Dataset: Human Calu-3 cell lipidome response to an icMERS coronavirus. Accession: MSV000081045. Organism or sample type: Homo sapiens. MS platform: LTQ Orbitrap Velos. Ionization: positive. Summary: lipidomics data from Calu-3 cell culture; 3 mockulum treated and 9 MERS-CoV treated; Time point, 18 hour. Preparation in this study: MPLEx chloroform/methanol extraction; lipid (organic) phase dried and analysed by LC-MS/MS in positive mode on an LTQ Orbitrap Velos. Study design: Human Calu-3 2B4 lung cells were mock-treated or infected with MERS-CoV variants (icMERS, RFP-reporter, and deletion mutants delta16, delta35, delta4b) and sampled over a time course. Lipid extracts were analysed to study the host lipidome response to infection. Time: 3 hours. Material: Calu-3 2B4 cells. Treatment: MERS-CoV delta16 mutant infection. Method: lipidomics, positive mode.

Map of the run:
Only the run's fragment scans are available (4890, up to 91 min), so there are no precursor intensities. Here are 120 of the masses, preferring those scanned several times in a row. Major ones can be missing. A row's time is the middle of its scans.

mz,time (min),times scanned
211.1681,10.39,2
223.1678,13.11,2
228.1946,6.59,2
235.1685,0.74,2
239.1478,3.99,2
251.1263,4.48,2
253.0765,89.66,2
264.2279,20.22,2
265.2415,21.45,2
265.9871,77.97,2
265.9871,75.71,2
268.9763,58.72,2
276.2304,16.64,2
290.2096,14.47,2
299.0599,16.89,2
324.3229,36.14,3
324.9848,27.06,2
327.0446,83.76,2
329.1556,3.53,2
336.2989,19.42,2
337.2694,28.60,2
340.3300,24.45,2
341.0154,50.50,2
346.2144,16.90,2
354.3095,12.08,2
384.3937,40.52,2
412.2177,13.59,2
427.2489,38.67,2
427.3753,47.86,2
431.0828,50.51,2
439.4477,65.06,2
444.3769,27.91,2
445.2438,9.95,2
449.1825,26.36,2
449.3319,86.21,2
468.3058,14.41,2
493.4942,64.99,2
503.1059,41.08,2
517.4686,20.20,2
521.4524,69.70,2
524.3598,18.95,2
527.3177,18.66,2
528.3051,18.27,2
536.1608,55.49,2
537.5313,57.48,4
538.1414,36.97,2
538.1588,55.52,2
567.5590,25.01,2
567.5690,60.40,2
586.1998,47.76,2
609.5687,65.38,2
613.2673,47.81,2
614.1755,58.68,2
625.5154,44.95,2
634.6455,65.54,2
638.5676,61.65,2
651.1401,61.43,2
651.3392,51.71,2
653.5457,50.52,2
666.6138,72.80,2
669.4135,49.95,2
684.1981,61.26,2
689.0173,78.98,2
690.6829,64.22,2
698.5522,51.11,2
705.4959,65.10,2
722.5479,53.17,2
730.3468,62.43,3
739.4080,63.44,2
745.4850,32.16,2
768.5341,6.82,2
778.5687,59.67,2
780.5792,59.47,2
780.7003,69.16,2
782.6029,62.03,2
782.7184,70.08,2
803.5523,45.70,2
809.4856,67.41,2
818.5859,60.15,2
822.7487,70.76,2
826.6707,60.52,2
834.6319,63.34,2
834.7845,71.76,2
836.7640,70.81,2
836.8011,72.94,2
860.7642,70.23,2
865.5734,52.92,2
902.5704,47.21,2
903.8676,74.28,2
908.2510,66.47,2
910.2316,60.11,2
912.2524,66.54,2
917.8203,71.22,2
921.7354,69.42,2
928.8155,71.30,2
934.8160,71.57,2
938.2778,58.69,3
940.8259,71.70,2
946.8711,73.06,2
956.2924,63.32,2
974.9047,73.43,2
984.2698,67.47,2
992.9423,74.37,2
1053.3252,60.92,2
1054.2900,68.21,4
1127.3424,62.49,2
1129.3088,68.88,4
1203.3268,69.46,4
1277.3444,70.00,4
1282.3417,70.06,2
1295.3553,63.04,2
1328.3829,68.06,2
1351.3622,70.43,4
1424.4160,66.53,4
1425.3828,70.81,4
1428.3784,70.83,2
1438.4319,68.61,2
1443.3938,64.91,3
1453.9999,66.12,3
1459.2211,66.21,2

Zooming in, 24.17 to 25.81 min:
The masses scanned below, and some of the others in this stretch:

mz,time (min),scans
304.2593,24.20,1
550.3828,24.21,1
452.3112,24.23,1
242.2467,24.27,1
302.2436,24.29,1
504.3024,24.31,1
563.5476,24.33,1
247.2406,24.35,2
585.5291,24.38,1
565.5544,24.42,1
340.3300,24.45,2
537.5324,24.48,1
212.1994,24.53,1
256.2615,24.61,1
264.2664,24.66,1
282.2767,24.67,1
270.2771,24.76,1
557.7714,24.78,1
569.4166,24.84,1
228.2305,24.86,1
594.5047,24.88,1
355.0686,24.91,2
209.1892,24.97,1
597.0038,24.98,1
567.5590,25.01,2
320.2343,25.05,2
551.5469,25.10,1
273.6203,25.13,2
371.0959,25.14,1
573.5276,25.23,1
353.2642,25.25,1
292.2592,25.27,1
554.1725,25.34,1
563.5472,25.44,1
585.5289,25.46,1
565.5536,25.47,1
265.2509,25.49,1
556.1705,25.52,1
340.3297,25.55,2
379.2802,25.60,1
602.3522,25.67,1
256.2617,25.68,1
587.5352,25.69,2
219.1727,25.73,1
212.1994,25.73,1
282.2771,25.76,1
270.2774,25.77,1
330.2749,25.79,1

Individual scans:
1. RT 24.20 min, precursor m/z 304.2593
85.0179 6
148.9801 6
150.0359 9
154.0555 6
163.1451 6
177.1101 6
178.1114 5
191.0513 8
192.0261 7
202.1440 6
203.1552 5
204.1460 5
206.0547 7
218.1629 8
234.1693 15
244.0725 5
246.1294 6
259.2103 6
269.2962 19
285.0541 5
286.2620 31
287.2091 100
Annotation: Composition C18H35NNaO+; not identified further. This ion alone may not settle the call. Some main peaks are unassigned, so the spectrum may be mixed.

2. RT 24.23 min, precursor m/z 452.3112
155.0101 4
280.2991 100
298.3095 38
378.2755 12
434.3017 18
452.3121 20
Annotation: A weak lead: LPE O-17:1, C22H46NO6P, [M+H]+. (p = 0.64).
Peak assignments:
452.3121 precursor
434.3017 C22H45NO5P+ (H2O lost)
378.2755 C19H41NO4P+ (C3H6O2 lost)
298.3095 C19H40NO+
280.2991 C19H38N+

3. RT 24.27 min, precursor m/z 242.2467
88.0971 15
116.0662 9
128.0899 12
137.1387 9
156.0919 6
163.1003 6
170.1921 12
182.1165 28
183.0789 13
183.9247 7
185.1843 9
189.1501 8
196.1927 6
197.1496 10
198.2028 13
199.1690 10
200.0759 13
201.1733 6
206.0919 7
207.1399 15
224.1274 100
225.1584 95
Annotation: Ion formula probably C15H32NO+. This scan alone may not settle the call. Some main peaks are unassigned, so the spectrum may be mixed.

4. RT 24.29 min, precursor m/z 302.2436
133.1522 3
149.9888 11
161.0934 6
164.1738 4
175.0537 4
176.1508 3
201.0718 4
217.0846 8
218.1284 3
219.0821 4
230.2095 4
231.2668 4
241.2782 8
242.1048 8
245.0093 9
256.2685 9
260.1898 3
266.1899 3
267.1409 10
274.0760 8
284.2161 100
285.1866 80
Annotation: Composition C18H33NNaO+; not identified further. This ion alone may not settle the call. Some main peaks are unassigned, so the spectrum may be mixed.

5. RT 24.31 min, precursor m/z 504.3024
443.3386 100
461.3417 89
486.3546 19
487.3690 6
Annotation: Ion formula probably C23H48NNaO7P+. This scan alone may not settle the call. Some main peaks are unassigned, so the spectrum may be mixed.

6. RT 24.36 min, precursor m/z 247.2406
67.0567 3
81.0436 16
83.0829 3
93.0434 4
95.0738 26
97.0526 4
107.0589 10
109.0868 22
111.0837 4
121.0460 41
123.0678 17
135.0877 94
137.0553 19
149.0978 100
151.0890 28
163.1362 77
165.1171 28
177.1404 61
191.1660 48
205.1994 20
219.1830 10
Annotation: Composition C18H31+; not identified further. This scan alone may not settle the call. Some main peaks are unassigned, so the spectrum may be mixed.

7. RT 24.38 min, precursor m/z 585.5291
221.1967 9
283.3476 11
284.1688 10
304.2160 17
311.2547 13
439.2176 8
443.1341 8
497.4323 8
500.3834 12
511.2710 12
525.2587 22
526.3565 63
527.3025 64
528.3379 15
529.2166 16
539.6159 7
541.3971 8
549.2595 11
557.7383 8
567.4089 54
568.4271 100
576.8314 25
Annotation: Ion formula probably C36H70N2NaO2+. This ion alone may not settle the call. Some main peaks are unassigned, so the spectrum may be mixed.

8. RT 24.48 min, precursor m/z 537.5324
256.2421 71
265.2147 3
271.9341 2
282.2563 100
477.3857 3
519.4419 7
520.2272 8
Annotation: Ion formula probably C34H69N2O2+. This scan alone may not settle the call.

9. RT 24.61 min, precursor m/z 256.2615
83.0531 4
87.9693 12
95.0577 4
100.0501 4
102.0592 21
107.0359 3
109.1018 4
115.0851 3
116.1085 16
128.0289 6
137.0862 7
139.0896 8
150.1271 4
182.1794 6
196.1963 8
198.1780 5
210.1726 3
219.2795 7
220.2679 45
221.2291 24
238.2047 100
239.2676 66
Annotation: Ion formula probably C16H34NO+. This scan alone may not settle the call. Some main peaks are unassigned, so the spectrum may be mixed.

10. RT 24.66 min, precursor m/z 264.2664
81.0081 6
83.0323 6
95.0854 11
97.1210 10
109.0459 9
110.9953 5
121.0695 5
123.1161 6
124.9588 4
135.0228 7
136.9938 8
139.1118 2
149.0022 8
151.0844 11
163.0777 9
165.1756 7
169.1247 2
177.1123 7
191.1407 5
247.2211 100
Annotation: Composition C18H34N+; not identified further. This ion alone may not settle the call. Some main peaks are unassigned, so the spectrum may be mixed.

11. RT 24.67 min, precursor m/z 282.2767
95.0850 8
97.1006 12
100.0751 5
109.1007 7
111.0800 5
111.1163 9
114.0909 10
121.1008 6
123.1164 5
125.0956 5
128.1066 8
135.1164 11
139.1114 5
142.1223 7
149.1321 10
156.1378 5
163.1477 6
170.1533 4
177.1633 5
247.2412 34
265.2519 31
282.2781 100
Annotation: A weak lead: FA 18:1 amide, C18H35NO, [M+H]+. (p = 0.61).
Peak assignments:
282.2781 precursor
265.2519 C18H33O+ (NH3 lost)
247.2412 C18H31+ (H2O + NH3 lost)
170.1533 C10H20NO+
156.1378 C9H18NO+
149.1321 C11H17+
142.1223 C8H16NO+
139.1114 C9H15O+
135.1164 C10H15+
128.1066 C7H14NO+
125.0956 C8H13O+
123.1164 C9H15+
121.1008 C9H13+
114.0909 C6H12NO+
111.1163 C8H15+
111.0800 C7H11O+
109.1007 C8H13+
100.0751 C5H10NO+
97.1006 C7H13+
95.0850 C7H11+

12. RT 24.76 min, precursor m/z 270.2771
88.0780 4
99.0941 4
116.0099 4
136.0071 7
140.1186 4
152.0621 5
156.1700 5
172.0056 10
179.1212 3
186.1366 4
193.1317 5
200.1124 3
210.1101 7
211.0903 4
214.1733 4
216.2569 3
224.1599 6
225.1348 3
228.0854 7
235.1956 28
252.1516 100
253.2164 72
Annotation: Ion formula probably C17H36NO+. This scan alone may not settle the call. Some main peaks are unassigned, so the spectrum may be mixed.

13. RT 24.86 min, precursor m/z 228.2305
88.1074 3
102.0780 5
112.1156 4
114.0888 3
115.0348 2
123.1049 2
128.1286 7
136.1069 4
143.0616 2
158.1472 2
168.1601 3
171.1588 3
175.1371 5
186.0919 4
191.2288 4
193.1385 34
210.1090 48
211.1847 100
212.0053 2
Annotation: Ion formula probably C14H30NO+. This scan alone may not settle the call. Some main peaks are unassigned, so the spectrum may be mixed.

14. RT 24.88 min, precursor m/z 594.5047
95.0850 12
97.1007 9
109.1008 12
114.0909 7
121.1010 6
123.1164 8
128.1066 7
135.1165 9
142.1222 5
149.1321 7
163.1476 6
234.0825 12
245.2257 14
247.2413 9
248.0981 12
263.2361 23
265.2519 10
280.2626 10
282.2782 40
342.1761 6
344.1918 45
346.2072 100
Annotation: Low-mass fragments fit 163.1476 C12H19+, 149.1321 C11H17+, 142.1222 C8H16NO+, 135.1165 C10H15+, 128.1066 C7H14NO+, 123.1164 C9H15+, 121.1010 C9H13+, 109.1008 C8H13+, 97.1007 C7H13+, 95.0850 C7H11+. No formula scored well. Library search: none.

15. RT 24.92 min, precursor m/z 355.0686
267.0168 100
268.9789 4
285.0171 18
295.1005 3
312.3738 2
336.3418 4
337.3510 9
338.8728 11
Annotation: Likely siloxane background ion. This scan alone may not settle the call. (p = 0.93)

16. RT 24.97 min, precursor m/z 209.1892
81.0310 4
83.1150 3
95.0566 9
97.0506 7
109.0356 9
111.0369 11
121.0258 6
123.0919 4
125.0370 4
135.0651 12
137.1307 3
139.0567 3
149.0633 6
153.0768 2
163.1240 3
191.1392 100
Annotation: Ion formula probably C14H25O+. This scan alone may not settle the call. Some main peaks are unassigned, so the spectrum may be mixed.

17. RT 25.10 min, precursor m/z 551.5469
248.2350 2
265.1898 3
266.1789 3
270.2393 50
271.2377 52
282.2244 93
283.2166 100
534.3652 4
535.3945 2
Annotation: Composition C35H71N2O2+; not identified further. This scan alone may not settle the call.

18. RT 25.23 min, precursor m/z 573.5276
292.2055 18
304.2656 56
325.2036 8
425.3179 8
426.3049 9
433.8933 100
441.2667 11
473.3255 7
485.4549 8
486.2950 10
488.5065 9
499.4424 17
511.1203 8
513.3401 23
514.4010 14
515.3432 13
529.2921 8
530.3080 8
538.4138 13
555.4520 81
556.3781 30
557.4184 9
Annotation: Composition C35H70N2NaO2+; not identified further. This ion alone may not settle the call.

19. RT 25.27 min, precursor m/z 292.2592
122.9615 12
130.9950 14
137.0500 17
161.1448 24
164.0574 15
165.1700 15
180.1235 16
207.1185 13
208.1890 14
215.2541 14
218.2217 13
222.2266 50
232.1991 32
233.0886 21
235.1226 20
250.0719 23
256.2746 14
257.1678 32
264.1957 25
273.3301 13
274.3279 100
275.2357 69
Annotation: Ion formula probably C17H35NNaO+. This ion alone may not settle the call. Some main peaks are unassigned, so the spectrum may be mixed.

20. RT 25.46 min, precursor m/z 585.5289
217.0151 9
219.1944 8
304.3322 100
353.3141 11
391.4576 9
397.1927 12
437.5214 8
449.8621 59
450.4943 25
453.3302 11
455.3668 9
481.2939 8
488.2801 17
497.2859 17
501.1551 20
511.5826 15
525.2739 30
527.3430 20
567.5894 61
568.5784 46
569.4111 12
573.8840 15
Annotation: Composition C36H70N2NaO2+; not identified further. This ion alone may not settle the call. Some main peaks are unassigned, so the spectrum may be mixed.

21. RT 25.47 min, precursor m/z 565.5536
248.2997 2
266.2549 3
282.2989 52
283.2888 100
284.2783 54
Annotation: Ion formula probably C36H71N2O2+. What was isolated is the M+2 isotope of that ion.

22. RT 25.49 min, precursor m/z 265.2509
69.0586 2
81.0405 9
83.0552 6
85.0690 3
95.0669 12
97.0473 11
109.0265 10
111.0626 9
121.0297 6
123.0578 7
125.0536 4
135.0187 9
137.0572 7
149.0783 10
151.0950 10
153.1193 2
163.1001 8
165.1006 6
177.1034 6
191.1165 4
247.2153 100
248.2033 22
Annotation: Composition C18H33O+; not identified further. This scan alone may not settle the call. Some main peaks are unassigned, so the spectrum may be mixed.

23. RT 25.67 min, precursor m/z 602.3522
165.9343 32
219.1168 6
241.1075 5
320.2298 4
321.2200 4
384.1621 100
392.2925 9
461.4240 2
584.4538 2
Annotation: Composition C34H49N3NaO5+; not identified further. This scan alone may not settle the call.

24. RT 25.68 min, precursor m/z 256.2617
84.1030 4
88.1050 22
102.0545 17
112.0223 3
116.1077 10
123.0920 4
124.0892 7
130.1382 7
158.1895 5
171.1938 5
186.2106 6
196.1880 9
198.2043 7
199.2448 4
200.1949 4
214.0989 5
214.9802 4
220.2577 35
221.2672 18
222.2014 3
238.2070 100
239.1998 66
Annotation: Ion formula probably C16H34NO+. Some main peaks are unassigned, so the spectrum may be mixed.

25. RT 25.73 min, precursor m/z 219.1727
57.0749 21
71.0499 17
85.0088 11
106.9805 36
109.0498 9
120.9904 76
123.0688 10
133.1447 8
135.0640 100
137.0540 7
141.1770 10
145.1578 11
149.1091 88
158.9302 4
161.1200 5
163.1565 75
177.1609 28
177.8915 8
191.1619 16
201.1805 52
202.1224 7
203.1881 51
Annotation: Ion formula probably C15H23O+. This scan alone may not settle the call. Some main peaks are unassigned, so the spectrum may be mixed.

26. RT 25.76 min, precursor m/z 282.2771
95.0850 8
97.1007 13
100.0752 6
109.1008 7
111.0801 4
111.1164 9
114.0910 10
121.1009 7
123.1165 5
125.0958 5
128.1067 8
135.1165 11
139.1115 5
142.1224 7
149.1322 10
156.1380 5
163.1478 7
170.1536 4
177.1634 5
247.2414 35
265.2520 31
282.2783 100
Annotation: A weak lead: FA 18:1 amide, C18H35NO, [M+H]+. (p = 0.61).
Peak assignments:
282.2783 precursor
265.2520 C18H33O+ (NH3 lost)
247.2414 C18H31+ (H2O + NH3 lost)
170.1536 C10H20NO+
156.1380 C9H18NO+
149.1322 C11H17+
142.1224 C8H16NO+
139.1115 C9H15O+
135.1165 C10H15+
128.1067 C7H14NO+
125.0958 C8H13O+
123.1165 C9H15+
121.1009 C9H13+
114.0910 C6H12NO+
111.1164 C8H15+
111.0801 C7H11O+
109.1008 C8H13+
100.0752 C5H10NO+
97.1007 C7H13+
95.0850 C7H11+

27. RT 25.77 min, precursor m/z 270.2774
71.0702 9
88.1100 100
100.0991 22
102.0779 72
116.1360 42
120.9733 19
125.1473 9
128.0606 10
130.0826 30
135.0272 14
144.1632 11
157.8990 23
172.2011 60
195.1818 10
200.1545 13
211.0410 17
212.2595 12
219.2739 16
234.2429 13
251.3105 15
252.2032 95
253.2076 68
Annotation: Ion formula probably C17H36NO+.

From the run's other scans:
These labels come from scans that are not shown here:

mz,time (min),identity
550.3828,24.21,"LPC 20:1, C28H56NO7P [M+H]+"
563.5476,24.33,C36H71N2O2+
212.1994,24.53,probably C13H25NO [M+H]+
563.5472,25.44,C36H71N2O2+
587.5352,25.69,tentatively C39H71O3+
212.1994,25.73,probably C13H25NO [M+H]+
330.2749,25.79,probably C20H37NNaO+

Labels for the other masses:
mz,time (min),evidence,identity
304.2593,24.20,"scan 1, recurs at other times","probably C18H35NNaO+ (the spectrum may be mixed) (perhaps background, or a peak's tail)"
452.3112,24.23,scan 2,"tentatively LPE O-17:1, C22H46NO6P [M+H]+"
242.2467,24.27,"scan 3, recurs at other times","tentatively C15H32NO+ (the spectrum may be mixed) (perhaps background, or a peak's tail)"
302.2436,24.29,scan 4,probably C18H33NNaO+ (the spectrum may be mixed)
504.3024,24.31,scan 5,tentatively C23H48NNaO7P+ (the spectrum may be mixed)
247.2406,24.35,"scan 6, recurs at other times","probably C18H31+ (the spectrum may be mixed) (perhaps background, or a peak's tail)"
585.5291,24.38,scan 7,tentatively C36H70N2NaO2+ (the spectrum may be mixed)
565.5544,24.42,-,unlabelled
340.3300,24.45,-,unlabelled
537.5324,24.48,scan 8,tentatively C34H69N2O2+
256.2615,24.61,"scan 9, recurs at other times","tentatively C16H34NO+ (the spectrum may be mixed) (perhaps background, or a peak's tail)"
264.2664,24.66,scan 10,probably C18H34N+ (the spectrum may be mixed)
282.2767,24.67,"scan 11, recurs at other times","tentatively FA 18:1 amide, C18H35NO [M+H]+, usually a lab contaminant (perhaps background, or a peak's tail)"
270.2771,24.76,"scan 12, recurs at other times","tentatively C17H36NO+ (the spectrum may be mixed) (perhaps background, or a peak's tail)"
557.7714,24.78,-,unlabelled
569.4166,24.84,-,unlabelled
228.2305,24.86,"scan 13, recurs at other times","tentatively C14H30NO+ (the spectrum may be mixed) (perhaps background, or a peak's tail)"
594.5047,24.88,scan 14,unlabelled
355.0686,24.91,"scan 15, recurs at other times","probably a siloxane background ion (perhaps background, or a peak's tail)"
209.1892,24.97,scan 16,tentatively C14H25O+ (the spectrum may be mixed)
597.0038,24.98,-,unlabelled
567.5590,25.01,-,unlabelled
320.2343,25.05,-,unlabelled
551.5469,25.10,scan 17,probably C35H71N2O2+
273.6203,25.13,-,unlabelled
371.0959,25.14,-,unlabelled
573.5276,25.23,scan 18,probably C35H70N2NaO2+
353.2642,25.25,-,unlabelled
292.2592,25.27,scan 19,tentatively C17H35NNaO+ (the spectrum may be mixed)
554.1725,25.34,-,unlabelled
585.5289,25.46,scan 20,probably C36H70N2NaO2+ (the spectrum may be mixed)
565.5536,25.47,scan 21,perhaps an isotope peak of C36H71N2O2+
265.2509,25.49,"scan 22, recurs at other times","probably C18H33O+ (the spectrum may be mixed) (perhaps background, or a peak's tail)"
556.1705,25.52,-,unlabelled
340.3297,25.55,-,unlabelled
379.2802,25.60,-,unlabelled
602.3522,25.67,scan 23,probably C34H49N3NaO5+
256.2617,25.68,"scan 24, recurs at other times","tentatively C16H34NO+ (the spectrum may be mixed) (perhaps background, or a peak's tail)"
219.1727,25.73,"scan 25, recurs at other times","tentatively C15H23O+ (the spectrum may be mixed) (perhaps background, or a peak's tail)"
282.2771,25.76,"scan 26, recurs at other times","tentatively FA 18:1 amide, C18H35NO [M+H]+, usually a lab contaminant (perhaps background, or a peak's tail)"
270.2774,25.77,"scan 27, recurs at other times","tentatively C17H36NO+ (perhaps background, or a peak's tail)"